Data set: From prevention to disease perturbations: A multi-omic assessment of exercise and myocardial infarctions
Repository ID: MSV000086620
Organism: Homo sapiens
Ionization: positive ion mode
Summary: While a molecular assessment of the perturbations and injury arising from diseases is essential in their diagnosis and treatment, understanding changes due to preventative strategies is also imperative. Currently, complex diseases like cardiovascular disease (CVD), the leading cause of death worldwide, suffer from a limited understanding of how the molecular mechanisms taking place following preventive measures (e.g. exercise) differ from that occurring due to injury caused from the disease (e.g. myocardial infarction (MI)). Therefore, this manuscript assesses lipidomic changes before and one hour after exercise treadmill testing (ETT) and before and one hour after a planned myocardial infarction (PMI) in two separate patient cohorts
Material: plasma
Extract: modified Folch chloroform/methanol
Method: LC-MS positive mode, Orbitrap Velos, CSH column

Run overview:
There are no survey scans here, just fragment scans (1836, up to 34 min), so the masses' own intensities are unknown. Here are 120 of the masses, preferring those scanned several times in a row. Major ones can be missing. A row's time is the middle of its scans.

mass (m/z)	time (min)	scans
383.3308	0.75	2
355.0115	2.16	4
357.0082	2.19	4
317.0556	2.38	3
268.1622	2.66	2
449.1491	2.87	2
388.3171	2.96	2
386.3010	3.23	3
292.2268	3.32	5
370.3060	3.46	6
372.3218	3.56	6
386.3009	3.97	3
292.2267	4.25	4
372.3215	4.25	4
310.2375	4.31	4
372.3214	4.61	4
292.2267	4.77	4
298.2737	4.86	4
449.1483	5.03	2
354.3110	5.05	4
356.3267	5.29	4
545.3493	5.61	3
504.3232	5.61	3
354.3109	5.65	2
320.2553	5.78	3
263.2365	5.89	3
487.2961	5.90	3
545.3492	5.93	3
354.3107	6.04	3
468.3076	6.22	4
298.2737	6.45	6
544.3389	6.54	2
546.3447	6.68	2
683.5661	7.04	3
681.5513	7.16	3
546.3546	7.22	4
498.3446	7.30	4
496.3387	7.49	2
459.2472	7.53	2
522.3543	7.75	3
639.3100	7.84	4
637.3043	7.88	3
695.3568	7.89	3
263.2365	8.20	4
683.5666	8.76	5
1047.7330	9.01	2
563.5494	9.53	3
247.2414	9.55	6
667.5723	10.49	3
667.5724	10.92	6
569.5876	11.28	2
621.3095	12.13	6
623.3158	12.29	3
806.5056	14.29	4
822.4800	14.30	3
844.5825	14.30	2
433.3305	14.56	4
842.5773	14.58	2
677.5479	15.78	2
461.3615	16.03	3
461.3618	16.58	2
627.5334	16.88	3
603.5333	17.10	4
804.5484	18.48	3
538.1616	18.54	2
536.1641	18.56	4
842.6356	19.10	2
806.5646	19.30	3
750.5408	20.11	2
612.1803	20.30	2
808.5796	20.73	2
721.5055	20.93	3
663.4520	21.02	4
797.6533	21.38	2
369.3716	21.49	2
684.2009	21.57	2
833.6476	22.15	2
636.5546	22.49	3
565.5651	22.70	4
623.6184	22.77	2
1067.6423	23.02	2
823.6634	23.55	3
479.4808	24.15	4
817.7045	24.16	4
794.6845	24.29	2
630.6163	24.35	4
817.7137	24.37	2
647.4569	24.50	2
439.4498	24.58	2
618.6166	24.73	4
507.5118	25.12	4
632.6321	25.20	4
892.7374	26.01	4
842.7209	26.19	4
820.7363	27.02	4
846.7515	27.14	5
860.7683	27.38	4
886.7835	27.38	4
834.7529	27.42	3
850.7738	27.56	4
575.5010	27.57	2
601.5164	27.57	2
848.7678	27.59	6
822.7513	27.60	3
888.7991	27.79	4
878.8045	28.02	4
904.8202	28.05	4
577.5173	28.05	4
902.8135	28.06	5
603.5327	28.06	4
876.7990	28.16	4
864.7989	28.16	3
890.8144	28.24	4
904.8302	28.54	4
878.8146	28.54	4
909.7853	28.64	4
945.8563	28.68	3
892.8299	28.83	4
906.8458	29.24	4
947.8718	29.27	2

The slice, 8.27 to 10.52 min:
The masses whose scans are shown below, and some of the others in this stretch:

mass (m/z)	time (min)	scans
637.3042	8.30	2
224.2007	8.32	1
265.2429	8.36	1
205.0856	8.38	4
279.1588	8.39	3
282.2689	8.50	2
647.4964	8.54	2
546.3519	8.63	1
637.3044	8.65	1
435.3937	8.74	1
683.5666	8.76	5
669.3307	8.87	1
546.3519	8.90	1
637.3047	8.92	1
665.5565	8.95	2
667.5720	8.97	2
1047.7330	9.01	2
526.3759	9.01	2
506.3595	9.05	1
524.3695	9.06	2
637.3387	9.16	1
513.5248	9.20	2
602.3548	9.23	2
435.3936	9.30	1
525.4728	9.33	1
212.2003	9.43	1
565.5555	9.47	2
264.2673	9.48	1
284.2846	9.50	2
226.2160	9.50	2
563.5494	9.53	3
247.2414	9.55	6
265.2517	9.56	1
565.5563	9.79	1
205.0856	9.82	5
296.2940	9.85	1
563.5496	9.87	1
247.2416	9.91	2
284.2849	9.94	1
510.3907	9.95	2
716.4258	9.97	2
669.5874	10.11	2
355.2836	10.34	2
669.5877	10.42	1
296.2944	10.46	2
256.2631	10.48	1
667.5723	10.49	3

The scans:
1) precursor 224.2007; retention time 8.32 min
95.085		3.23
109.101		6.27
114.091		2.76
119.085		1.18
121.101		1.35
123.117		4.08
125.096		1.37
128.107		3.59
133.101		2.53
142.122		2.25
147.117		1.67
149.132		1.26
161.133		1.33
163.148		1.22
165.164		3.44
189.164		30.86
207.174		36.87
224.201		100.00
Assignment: The ion is C14H26NO+.
Annotated peaks:
- 224.201 = C14H26NO+ (precursor)
- 207.174 = C14H23O+ (loss of NH3)
- 189.164 = C14H21+ (loss of H2O + NH3)
- 165.164 = C12H21+ (loss of C2H5NO)
- 147.117 = C11H15+
- 142.122 = C8H16NO+ (loss of C6H10)
- 128.107 = C7H14NO+ (loss of C7H12)
- 123.117 = C9H15+
- 114.091 = C6H12NO+
- 109.101 = C8H13+
- 95.085 = C7H11+

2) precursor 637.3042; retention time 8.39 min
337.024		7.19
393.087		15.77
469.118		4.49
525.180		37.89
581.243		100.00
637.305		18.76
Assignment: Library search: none. Candidate ion formulas, none certain: C29H49O15+ 0.72. If right, neutral C29H48O15, [M+H]+. Assuming C29H49O15+: peaks explained: 581.243 C25H41O15+, 525.180 C21H33O15+, 469.118 C17H25O15+, 393.087 C11H21O15+. Losses from the precursor: C4H8 to 581.243.

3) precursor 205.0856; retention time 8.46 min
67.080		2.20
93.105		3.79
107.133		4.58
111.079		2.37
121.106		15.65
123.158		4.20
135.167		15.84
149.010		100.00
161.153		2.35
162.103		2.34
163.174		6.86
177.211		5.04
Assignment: The ion is C12H13O3+. This scan alone may not settle the call. Some main peaks are unassigned, so the spectrum may be mixed.

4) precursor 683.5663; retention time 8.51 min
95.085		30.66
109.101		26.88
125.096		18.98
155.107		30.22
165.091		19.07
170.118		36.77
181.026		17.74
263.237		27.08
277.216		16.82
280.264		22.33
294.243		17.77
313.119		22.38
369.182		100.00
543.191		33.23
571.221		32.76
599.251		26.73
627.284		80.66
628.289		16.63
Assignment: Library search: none. No formula scored well. Low-mass fragments fit 170.118 C9H16NO2+, 155.107 C9H15O2+, 125.096 C8H13O+, 109.101 C8H13+, 95.085 C7H11+.

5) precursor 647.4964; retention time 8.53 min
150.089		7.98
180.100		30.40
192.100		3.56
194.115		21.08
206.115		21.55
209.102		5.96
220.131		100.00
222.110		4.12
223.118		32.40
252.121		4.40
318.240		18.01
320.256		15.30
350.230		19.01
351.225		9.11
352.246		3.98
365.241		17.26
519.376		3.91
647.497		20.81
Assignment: Tentative composition C36H68N2NaO6+.
Annotated peaks:
- 647.497 = C36H68N2NaO6+ (precursor)
- 365.241 = C18H34N2NaO4+
- 351.225 = C17H32N2NaO4+
- 350.230 = C18H33NNaO4+
- 320.256 = C18H35NNaO2+
- 318.240 = C18H33NNaO2+
- 252.121 = C11H19NNaO4+
- 223.118 = C9H19O6+
- 222.110 = C10H17NNaO3+
- 220.131 = C11H19NNaO2+
- 209.102 = C8H17O6+
- 206.115 = C10H17NNaO2+
- 194.115 = C9H17NNaO2+
- 180.100 = C8H15NNaO2+
- 150.089 = C7H13NNaO+

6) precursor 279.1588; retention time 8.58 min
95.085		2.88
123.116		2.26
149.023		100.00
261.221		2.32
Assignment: Ion C16H23O4+, likely [M+H]+ of C16H22O4; structure open. Class: Benzene and substituted derivatives.
Annotated peaks:
- 149.023 = C8H5O3+

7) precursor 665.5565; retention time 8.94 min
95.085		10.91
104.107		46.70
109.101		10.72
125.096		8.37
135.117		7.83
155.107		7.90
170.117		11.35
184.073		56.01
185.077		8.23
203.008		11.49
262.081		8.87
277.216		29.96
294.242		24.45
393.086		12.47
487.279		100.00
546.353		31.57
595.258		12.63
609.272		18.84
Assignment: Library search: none. No formula scored well. Low-mass fragments fit 170.117 C9H16NO2+, 155.107 C9H15O2+, 135.117 C10H15+, 125.096 C8H13O+, 109.101 C8H13+, 104.107 C5H14NO+, 95.085 C7H11+. Commonly read as 104.107 (choline), though other structures fit.

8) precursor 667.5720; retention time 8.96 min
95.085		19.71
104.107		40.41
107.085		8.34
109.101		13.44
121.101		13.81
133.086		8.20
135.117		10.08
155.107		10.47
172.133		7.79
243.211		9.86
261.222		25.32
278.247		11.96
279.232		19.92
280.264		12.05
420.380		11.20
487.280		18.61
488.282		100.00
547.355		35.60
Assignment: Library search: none. No formula scored well. Low-mass fragments fit 155.107 C9H15O2+, 135.117 C10H15+, 133.086 C6H13O3+, 121.101 C9H13+, 109.101 C8H13+, 107.085 C8H11+, 104.107 C5H14NO+, 95.085 C7H11+. Commonly read as 104.107 (choline), though other structures fit.

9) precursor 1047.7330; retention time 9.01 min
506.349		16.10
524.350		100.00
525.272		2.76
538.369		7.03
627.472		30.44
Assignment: The ion is C52H109N2O14P2+. This scan alone may not settle the call. Some main peaks are unassigned, so the spectrum may be mixed.

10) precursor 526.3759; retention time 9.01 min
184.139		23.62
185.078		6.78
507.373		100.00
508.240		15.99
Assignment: Tentative composition C26H55NO7P+. The selected precursor is its M+2 isotope peak.

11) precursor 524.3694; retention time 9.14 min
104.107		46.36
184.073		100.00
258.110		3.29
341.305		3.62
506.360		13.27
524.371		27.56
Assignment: Lipid: LPC 18:0 (C26H54NO7P, [M+H]+).
Annotated peaks:
- 524.371 = C26H55NO7P+ (precursor)
- 506.360 = C26H53NO6P+ (loss of H2O)
- 184.073 = C5H15NO4P+
- 104.107 = C5H14NO+

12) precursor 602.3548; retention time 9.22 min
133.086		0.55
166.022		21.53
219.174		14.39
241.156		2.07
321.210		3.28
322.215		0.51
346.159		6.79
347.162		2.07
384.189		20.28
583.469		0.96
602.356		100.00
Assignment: Likely Cn1c(=O)n(Cc2cc(C(C)(C)C)c(O)c(C(C)(C)C)c2)c(=O)n(Cc2cc(C(C)(C)C)c(O)c(C(C)(C)C)c2)c1=O (C34H49N3O5, [M+Na]+). Class: Benzene and substituted derivatives.
Annotated peaks:
- 602.356 = C34H49N3NaO5+ (precursor)
- 384.189 = C19H27N3NaO4+
- 241.156 = C15H22NaO+
- 219.174 = C15H23O+ from *Cc1cc(C(C)(C)C)c(O)c(C(C)(C)C)c1
- 166.022 = C4H5N3NaO3+
Structure candidates for C34H49N3O5 [M+Na]+, most likely first:
- 76% Cn1c(=O)n(Cc2cc(C(C)(C)C)c(O)c(C(C)(C)C)c2)c(=O)n(Cc2cc(C(C)(C)C)c(O)c(C(C)(C)C)c2)c1=O
- 24% something else

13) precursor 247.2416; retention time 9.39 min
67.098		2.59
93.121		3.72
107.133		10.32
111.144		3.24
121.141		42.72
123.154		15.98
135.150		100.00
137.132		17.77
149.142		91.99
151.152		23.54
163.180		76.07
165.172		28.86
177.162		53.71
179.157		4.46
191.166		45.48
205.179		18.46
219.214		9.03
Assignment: The ion is C18H31+. This scan alone may not settle the call. Some main peaks are unassigned, so the spectrum may be mixed.

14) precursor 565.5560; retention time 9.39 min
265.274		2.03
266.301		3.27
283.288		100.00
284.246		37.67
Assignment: Tentative composition C36H71N2O2+. The selected precursor is its M+2 isotope peak.

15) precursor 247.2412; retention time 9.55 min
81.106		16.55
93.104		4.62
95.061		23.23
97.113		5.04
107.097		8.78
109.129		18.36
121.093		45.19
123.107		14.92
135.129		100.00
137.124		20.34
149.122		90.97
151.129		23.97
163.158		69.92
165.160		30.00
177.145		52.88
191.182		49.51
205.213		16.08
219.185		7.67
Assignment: Tentative composition C18H31+. This scan alone may not settle the call. Some main peaks are unassigned, so the spectrum may be mixed.

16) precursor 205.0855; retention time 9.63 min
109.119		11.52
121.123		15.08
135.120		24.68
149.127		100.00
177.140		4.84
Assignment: The ion is C12H13O3+. This scan alone may not settle the call. Some main peaks are unassigned, so the spectrum may be mixed.

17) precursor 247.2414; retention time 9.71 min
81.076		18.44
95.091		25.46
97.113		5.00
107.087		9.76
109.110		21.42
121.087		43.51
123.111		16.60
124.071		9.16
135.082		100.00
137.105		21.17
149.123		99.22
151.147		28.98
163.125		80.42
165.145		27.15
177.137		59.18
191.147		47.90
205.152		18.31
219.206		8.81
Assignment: The ion is C18H31+. This scan alone may not settle the call. Some main peaks are unassigned, so the spectrum may be mixed.

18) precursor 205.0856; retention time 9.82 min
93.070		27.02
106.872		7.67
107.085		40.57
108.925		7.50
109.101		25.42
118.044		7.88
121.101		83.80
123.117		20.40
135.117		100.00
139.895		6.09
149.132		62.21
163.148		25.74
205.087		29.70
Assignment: The ion is C12H13O3+.

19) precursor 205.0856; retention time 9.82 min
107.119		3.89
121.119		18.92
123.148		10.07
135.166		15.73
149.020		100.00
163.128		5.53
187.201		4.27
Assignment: Tentative composition C12H13O3+. Some main peaks are unassigned, so the spectrum may be mixed.

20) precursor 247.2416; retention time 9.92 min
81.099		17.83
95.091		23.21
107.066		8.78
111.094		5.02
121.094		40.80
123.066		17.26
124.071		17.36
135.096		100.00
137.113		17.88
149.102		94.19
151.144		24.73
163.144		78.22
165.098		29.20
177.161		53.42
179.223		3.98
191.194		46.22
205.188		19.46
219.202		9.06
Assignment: The ion is C18H31+. This scan alone may not settle the call. Some main peaks are unassigned, so the spectrum may be mixed.

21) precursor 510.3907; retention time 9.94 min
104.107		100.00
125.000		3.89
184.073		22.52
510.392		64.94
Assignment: Probably LPC O-18:0, C26H56NO6P, as [M+H]+.
Annotated peaks:
- 510.392 = C26H57NO6P+ (precursor)
- 184.073 = C5H15NO4P+
- 104.107 = C5H14NO+

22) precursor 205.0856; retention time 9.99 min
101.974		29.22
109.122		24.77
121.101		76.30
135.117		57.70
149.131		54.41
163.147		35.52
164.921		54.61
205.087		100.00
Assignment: The ion is C12H13O3+. This scan alone may not settle the call.

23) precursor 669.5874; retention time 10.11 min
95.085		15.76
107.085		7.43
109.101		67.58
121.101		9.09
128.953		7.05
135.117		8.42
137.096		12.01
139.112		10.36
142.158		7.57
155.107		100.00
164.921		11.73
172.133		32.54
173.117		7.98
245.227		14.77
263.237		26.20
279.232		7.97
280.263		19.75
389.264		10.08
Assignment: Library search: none. No formula scored well. Low-mass fragments fit 172.133 C9H18NO2+, 155.107 C9H15O2+, 139.112 C9H15O+, 137.096 C9H13O+, 135.117 C10H15+, 121.101 C9H13+, 109.101 C8H13+, 107.085 C8H11+, 95.085 C7H11+.

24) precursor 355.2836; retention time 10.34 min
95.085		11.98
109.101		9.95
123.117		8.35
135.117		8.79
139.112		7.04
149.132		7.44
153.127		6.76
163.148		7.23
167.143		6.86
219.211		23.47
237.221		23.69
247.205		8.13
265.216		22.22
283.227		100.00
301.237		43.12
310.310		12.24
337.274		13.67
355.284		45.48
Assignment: The ion is C21H39O4+.
Annotated peaks:
- 355.284 = C21H39O4+ (precursor)
- 337.274 = C21H37O3+ (loss of H2O)
- 301.237 = C17H33O4+ (loss of C4H6)
- 283.227 = C17H31O3+ (loss of C4H8O)
- 265.216 = C17H29O2+ (loss of C4H10O2)
- 237.221 = C16H29O+
- 219.211 = C16H27+
- 167.143 = C11H19O+
- 163.148 = C12H19+
- 153.127 = C10H17O+
- 149.132 = C11H17+
- 139.112 = C9H15O+
- 135.117 = C10H15+
- 123.117 = C9H15+
- 109.101 = C8H13+
- 95.085 = C7H11+
Structure candidates for C21H38O4 [M+H]+, most likely first:
- 25% 1,6-dioxacyclotricosane-7,23-dione, O=C1CCCCCCCCCCCCCCCC(=O)OCCCCO1
- 75% something else

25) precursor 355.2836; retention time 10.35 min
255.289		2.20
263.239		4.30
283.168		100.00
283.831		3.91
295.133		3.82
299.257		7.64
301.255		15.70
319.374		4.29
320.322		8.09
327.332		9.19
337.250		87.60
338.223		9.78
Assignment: The ion is C21H39O4+. This scan alone may not settle the call. Some main peaks are unassigned, so the spectrum may be mixed.

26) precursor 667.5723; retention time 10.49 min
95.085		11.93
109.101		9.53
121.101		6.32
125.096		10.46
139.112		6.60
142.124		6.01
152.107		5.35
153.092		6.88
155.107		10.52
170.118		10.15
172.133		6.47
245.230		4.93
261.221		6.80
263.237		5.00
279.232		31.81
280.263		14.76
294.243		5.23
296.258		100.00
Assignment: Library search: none. Candidate ion formulas, none certain: C38H75N4O5+ 0.30. Low-mass fragments fit 172.133 C9H18NO2+, 170.118 C9H16NO2+, 155.107 C9H15O2+, 152.107 C9H14NO+, 139.112 C9H15O+, 125.096 C8H13O+, 121.101 C9H13+, 109.101 C8H13+, 95.085 C7H11+.

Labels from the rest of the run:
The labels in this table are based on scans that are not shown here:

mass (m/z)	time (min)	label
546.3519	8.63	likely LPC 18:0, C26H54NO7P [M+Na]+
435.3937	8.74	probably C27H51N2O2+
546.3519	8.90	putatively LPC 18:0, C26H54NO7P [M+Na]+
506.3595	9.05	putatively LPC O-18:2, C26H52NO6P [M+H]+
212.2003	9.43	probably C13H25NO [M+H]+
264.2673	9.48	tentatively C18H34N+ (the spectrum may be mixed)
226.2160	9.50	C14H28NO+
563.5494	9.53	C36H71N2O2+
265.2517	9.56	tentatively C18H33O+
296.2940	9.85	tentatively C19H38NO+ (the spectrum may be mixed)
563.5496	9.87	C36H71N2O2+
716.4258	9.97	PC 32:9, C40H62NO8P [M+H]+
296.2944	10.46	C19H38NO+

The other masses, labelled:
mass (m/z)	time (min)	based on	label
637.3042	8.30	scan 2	no label
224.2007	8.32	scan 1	C14H26NO+
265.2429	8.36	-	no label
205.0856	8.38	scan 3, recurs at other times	probably C12H13O3+ (the spectrum may be mixed) (perhaps background, or a peak's tail)
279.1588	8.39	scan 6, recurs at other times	probably C16H22O4 [M+H]+ (perhaps background, or a peak's tail)
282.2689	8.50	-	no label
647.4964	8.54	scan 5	tentatively C36H68N2NaO6+
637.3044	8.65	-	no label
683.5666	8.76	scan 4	no label
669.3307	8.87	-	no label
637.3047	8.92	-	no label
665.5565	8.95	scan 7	no label
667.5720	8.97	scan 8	no label
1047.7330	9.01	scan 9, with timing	probably [2M+H]+ of the molecule that gives 524.3695 (LPC 18:0)
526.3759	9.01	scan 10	perhaps an isotope peak of C26H55NO7P+
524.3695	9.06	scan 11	LPC 18:0, C26H54NO7P [M+H]+
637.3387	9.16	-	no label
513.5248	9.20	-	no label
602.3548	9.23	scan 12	likely Cn1c(=O)n(Cc2cc(C(C)(C)C)c(O)c(C(C)(C)C)c2)c(=O)n(Cc2cc(C(C)(C)C)c(O)c(C(C)(C)C)c2)c1=O, C34H49N3O5 [M+Na]+, usually a lab contaminant
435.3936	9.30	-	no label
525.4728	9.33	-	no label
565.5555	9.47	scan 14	perhaps an isotope peak of C36H71N2O2+
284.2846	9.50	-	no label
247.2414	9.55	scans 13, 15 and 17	probably C18H31+ (the spectrum may be mixed)
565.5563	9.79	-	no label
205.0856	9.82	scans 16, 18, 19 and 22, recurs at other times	probably C12H13O3+ (the spectrum may be mixed) (perhaps background, or a peak's tail)
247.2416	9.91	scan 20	probably C18H31+ (the spectrum may be mixed)
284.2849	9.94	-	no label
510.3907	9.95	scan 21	likely LPC O-18:0, C26H56NO6P [M+H]+
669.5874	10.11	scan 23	no label
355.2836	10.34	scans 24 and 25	C21H39O4+
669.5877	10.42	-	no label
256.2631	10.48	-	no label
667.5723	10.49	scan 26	no label

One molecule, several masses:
- At 9.06 min, 2 masses probably come from one molecule, LPC 18:0 (C26H54NO7P): 524.3695 [M+H]+ and 1047.7330 [2M+H]+.